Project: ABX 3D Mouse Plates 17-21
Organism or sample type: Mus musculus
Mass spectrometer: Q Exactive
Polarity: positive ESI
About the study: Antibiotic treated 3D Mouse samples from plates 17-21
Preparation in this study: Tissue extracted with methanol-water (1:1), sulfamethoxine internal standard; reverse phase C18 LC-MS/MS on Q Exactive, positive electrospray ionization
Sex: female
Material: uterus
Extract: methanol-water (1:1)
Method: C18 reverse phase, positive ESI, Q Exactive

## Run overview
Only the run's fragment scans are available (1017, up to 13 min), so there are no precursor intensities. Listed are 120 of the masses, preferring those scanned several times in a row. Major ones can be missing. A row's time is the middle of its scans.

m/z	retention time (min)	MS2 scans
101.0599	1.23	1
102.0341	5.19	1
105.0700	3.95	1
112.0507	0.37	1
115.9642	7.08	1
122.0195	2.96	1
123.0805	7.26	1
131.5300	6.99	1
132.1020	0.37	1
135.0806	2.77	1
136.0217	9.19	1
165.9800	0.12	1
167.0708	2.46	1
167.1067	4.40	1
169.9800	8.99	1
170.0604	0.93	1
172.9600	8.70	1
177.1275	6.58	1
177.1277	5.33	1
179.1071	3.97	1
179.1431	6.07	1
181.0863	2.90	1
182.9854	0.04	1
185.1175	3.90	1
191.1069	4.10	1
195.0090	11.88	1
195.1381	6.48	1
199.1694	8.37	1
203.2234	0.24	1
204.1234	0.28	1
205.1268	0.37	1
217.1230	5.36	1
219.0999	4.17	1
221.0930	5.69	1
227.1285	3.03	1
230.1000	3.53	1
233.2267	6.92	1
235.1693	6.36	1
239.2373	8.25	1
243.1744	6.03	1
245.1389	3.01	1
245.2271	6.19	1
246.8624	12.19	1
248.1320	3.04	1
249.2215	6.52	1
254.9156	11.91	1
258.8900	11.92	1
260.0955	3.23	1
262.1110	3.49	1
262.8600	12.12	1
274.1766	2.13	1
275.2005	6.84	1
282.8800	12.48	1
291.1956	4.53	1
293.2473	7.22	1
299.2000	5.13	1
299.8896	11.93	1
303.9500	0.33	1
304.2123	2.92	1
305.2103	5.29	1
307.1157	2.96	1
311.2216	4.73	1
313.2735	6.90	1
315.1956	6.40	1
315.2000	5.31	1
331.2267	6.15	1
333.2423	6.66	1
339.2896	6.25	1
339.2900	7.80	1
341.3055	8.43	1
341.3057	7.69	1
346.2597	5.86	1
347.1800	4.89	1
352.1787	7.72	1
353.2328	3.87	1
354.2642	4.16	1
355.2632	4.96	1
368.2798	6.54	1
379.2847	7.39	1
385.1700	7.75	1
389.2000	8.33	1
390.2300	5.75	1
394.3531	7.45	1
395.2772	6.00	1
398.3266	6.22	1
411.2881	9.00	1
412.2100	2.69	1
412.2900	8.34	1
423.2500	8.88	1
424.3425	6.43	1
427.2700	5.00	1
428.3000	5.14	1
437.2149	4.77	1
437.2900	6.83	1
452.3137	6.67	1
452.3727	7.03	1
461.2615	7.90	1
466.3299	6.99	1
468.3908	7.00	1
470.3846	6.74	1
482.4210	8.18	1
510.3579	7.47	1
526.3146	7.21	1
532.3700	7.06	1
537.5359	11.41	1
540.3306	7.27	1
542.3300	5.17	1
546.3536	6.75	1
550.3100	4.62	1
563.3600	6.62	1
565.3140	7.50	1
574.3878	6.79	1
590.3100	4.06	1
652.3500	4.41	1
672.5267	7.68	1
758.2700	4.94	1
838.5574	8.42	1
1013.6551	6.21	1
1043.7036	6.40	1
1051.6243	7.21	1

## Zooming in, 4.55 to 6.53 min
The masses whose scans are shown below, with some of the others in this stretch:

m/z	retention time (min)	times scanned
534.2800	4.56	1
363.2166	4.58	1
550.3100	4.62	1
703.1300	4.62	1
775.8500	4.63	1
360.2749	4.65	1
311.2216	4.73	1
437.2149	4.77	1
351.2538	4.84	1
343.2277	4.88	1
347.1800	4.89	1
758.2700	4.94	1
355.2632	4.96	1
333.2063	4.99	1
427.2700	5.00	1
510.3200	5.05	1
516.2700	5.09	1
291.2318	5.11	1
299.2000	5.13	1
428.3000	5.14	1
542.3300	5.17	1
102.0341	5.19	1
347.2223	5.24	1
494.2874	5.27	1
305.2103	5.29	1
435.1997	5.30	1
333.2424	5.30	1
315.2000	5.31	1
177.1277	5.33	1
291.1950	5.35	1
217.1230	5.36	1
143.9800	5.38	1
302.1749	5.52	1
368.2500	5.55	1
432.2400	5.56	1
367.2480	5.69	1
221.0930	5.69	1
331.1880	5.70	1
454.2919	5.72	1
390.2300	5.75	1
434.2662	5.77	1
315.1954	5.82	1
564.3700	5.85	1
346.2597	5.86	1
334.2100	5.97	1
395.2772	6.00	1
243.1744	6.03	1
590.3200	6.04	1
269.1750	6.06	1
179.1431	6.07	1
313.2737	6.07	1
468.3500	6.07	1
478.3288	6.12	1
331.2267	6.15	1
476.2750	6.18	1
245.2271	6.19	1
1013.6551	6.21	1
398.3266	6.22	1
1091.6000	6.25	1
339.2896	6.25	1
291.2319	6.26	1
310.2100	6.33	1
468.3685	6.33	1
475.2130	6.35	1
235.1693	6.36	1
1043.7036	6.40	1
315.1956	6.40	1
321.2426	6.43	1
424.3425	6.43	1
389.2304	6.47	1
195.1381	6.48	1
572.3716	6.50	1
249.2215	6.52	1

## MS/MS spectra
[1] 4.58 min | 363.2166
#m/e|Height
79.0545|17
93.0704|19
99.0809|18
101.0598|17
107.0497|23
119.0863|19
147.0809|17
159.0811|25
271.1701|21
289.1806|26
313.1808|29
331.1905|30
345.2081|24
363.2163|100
Fragments: 331.1905 C20H27O4+, 313.1808 C20H25O3+, 289.1806 C18H25O3+. Ion formula C21H31O5+; adduct and structure open.

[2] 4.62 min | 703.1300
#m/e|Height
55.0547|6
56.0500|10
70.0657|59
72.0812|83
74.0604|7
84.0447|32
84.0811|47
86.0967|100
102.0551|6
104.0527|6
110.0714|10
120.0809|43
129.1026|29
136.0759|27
Small ions: 120.0809 C8H10N+, 86.0967 C5H12N+, 84.0811 C5H10N+, 72.0812 C4H10N+, 70.0657 C4H8N+. Possible markers: 120.0809 (phenylalanine immonium), 86.0967 (leucine or isoleucine immonium), 84.0811 (lysine or pipecolate immonium).

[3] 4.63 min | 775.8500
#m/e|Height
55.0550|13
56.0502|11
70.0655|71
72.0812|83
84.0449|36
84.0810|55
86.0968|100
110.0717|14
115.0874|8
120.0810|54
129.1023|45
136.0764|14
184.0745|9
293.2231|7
Small ions: 120.0810 C8H10N+, 86.0968 C5H12N+, 84.0810 C5H10N+, 72.0812 C4H10N+, 70.0655 C4H8N+. Possible markers: 120.0810 (phenylalanine immonium), 84.0810 (lysine or pipecolate immonium), 70.0655 (proline immonium).

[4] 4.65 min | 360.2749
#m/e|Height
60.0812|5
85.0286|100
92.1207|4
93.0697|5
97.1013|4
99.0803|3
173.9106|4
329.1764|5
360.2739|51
Lipid: CAR 12:0;O (C19H37NO5, [M+H]+).

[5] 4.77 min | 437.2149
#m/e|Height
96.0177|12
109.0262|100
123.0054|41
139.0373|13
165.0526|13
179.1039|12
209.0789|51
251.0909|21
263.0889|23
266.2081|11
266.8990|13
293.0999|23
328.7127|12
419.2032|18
C21H34NaO8+; most likely C21H34O8 as [M+Na]+. No structure assigned.
Chance of each structure for C21H34O8 [M+Na]+: CCCCCC(C=CC(OO)C1CC(C=CC=CCCCC(=O)OC)OO1)OO (0.06) | CC1=C(C)OC(=O)C(CC=CO)C(C)C(O)C(O)C(C)(O)CC(C)C(=O)C(O)C1 (0.06) | CCCCCC(C=CC=CC=CC1CC(C(CCCC(=O)OC)OO)OO1)OO (0.06) | not listed (0.82)

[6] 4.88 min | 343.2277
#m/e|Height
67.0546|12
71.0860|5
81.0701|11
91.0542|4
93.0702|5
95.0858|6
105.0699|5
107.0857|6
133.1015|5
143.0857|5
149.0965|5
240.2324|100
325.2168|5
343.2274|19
Ion formula C22H31O3+; adduct and structure open. Much of the strong signal is not assigned to this ion.

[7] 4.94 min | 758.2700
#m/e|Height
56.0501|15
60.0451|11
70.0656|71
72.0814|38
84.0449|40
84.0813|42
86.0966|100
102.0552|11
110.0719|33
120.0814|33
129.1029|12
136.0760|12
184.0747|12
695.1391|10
Small ions: 86.0966 C5H12N+, 84.0813 C5H10N+, 84.0449 C4H6NO+, 72.0814 C4H10N+, 70.0656 C4H8N+. Possible markers: 84.0813 (lysine or pipecolate immonium), 84.0449 (glutamate or glutamine fragment), 70.0656 (proline immonium).

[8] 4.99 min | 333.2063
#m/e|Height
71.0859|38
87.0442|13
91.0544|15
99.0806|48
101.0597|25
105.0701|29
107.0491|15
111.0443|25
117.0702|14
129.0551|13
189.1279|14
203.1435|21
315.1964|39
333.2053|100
Assigned product ions: 315.1964 C20H27O3+, 99.0806 C6H11O+. Ion formula C20H29O4+; adduct and structure open.

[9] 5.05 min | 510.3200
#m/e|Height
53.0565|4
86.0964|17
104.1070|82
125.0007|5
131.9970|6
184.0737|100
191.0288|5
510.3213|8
Fragments: 184.0737 C5H15NO4P+, 125.0007 C2H6O4P+, 104.1070 C5H14NO+, 86.0964 C5H12N+. Tentatively the lipid LPC 16:1;O (C24H48NO8P, [M+H]+).

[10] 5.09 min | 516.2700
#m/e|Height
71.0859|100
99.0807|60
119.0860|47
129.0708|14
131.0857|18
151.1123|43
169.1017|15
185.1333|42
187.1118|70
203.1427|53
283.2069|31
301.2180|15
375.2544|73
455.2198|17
Fragments: 375.2544 C23H35O4+, 71.0859 C5H11+. Tentatively the lipid LPE 20:5;O (C25H42NO8P, [M+H]+).

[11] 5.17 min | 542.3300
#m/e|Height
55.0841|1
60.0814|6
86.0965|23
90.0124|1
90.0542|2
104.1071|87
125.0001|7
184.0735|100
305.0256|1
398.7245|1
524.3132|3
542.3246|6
Tentative formulas, best first: C26H49NNaO9+, score 0.46. Small ions: 104.1071 C5H14NO+, 86.0965 C5H12N+, 60.0814 C3H10N+. Possible markers: 104.1071 (choline).

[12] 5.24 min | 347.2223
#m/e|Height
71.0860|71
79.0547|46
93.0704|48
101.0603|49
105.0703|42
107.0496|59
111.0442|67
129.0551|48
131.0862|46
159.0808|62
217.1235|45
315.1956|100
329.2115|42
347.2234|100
Ion formula C21H31O4+; adduct and structure open.

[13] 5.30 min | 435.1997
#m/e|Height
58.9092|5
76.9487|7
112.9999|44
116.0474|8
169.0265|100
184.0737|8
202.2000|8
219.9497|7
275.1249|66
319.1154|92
Tentative formulas, best first: C21H32NaO8+, score 0.40; C16H36O11P+, score 0.26; C18H36KO9+, score 0.09.

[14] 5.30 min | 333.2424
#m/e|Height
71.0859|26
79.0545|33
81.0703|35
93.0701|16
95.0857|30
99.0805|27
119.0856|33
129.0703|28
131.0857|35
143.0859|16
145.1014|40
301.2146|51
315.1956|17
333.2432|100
Assigned product ions: 145.1014 C11H13+, 131.0857 C10H11+, 81.0703 C6H9+. Ion formula C21H33O3+; adduct and structure open.

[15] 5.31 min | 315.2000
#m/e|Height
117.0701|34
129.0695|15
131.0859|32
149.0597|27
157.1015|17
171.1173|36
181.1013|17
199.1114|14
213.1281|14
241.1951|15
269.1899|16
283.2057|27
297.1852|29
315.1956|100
Not annotated.

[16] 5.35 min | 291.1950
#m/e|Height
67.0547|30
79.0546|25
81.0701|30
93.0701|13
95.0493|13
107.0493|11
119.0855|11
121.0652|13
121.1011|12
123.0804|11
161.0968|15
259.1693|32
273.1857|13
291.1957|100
Tentative composition C18H27O3+. A better scan would help confirm this.
Chance of each structure for C18H26O3 [M+H]+: 12-[(1Z,3Z)-hexa-1,3-dienoxy]dodeca-6,9,11-trienoic acid, CCC=CC=COC=CC=CCC=CCCCCC(=O)O (0.12) | not listed (0.88)

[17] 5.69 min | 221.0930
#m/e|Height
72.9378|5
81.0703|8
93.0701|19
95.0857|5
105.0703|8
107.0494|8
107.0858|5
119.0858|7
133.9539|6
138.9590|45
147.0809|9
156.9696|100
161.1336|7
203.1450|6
Small ions: 119.0858 C9H11+, 107.0494 C7H7O+, 105.0703 C8H9+, 93.0701 C7H9+, 81.0703 C6H9+.

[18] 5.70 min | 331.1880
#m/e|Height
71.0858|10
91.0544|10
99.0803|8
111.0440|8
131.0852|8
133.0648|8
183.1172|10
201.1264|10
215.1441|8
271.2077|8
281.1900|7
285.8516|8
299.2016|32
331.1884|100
Peaks explained: 99.0803 C6H11O+, 91.0544 C7H7+, 71.0858 C5H11+. Tentative composition C18H28NaO4+.

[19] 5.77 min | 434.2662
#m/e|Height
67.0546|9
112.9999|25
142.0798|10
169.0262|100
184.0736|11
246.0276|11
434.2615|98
Tentative formulas, best first: C21H41NO6P+, score 0.38. Small ions: 67.0546 C5H7+.

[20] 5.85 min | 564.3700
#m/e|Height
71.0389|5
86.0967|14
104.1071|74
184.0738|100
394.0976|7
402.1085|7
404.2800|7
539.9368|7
Tentative formulas, best first: C35H50NO5+, score 0.18. Small ions: 104.1071 C5H14NO+, 86.0967 C5H12N+. Possible markers: 104.1071 (choline).

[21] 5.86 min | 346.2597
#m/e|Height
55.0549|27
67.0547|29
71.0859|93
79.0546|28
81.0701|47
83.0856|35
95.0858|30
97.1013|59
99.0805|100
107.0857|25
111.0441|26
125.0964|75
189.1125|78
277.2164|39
Tentative composition C18H36NO5+. A better scan would help confirm this.

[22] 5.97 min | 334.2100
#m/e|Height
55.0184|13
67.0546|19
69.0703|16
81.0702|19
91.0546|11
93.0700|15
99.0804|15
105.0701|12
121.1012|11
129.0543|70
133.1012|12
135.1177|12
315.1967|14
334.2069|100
Small ions: 99.0804 C6H11O+, 93.0700 C7H9+, 81.0702 C6H9+, 69.0703 C5H9+, 67.0546 C5H7+.

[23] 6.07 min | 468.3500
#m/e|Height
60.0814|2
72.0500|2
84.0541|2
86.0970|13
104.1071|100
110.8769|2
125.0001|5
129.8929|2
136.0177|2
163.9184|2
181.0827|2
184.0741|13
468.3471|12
Small ions: 104.1071 C5H14NO+, 86.0970 C5H12N+. Possible markers: 104.1071 (choline).

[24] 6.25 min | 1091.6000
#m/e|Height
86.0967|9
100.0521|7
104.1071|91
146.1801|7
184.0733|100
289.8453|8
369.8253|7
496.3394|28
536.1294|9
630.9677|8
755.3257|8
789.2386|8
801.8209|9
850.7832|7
Small ions: 104.1071 C5H14NO+, 86.0967 C5H12N+. Possible markers: 104.1071 (choline).

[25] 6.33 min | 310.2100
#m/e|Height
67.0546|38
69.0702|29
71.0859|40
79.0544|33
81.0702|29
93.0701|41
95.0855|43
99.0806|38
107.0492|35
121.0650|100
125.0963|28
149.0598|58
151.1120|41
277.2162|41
Small ions: 99.0806 C6H11O+, 95.0855 C7H11+, 93.0701 C7H9+, 71.0859 C5H11+, 67.0546 C5H7+.

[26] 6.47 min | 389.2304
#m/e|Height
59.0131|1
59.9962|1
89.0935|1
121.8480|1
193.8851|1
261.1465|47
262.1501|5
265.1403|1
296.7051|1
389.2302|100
Tentative composition C21H34NaO5+.

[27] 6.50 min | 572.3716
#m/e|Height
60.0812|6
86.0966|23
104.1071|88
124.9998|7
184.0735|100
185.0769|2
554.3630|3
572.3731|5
Assigned ions: 184.0735 C5H15NO4P+, 104.1071 C5H14NO+. Level 3: LPC 22:4 | C30H54NO7P | [M+H]+.

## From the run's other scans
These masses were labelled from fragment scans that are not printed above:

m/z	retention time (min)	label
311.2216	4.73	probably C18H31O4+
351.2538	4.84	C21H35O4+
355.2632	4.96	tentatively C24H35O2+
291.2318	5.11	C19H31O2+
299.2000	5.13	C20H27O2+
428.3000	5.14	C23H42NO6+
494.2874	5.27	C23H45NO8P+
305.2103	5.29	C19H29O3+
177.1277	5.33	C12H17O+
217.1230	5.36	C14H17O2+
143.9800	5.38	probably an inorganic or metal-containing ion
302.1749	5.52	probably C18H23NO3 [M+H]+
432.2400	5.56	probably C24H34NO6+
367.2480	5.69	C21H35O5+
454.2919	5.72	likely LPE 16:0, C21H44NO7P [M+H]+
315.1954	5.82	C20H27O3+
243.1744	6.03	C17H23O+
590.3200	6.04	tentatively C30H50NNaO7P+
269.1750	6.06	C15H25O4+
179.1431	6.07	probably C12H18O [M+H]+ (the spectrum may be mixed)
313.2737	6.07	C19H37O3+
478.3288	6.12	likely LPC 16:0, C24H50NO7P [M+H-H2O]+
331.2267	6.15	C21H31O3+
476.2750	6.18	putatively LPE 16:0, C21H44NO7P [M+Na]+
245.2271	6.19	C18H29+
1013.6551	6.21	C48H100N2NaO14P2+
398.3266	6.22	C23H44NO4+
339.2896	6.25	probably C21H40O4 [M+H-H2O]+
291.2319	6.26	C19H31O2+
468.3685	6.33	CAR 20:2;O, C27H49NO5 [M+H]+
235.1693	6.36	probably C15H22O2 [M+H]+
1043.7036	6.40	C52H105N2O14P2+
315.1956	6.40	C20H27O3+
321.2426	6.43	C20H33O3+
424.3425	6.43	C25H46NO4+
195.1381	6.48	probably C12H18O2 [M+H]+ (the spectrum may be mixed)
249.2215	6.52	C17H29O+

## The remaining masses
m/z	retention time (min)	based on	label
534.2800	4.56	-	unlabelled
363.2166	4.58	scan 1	C21H31O5+
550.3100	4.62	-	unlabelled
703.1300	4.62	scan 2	unlabelled
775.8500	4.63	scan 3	unlabelled
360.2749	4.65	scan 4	CAR 12:0;O, C19H37NO5 [M+H]+
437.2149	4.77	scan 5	probably C21H34O8 [M+Na]+
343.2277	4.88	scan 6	probably C22H31O3+ (the spectrum may be mixed)
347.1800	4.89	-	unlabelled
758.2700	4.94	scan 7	unlabelled
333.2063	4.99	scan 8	C20H29O4+
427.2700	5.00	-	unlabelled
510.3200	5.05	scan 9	tentatively LPC 16:1;O, C24H48NO8P [M+H]+
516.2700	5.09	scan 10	tentatively LPE 20:5;O, C25H42NO8P [M+H]+
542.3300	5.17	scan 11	unlabelled
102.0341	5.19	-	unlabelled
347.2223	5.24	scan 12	C21H31O4+
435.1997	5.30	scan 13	unlabelled
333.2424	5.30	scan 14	C21H33O3+
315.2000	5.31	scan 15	unlabelled
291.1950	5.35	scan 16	tentatively C18H27O3+
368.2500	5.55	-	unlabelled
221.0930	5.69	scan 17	unlabelled
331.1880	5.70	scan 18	tentatively C18H28NaO4+
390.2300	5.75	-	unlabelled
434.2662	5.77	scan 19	unlabelled
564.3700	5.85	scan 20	unlabelled
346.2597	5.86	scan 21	tentatively C18H36NO5+
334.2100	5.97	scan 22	unlabelled
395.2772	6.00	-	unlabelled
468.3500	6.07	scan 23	unlabelled
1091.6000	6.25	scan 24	unlabelled
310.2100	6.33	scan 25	unlabelled
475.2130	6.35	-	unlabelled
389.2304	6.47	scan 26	tentatively C21H34NaO5+
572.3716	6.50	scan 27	LPC 22:4, C30H54NO7P [M+H]+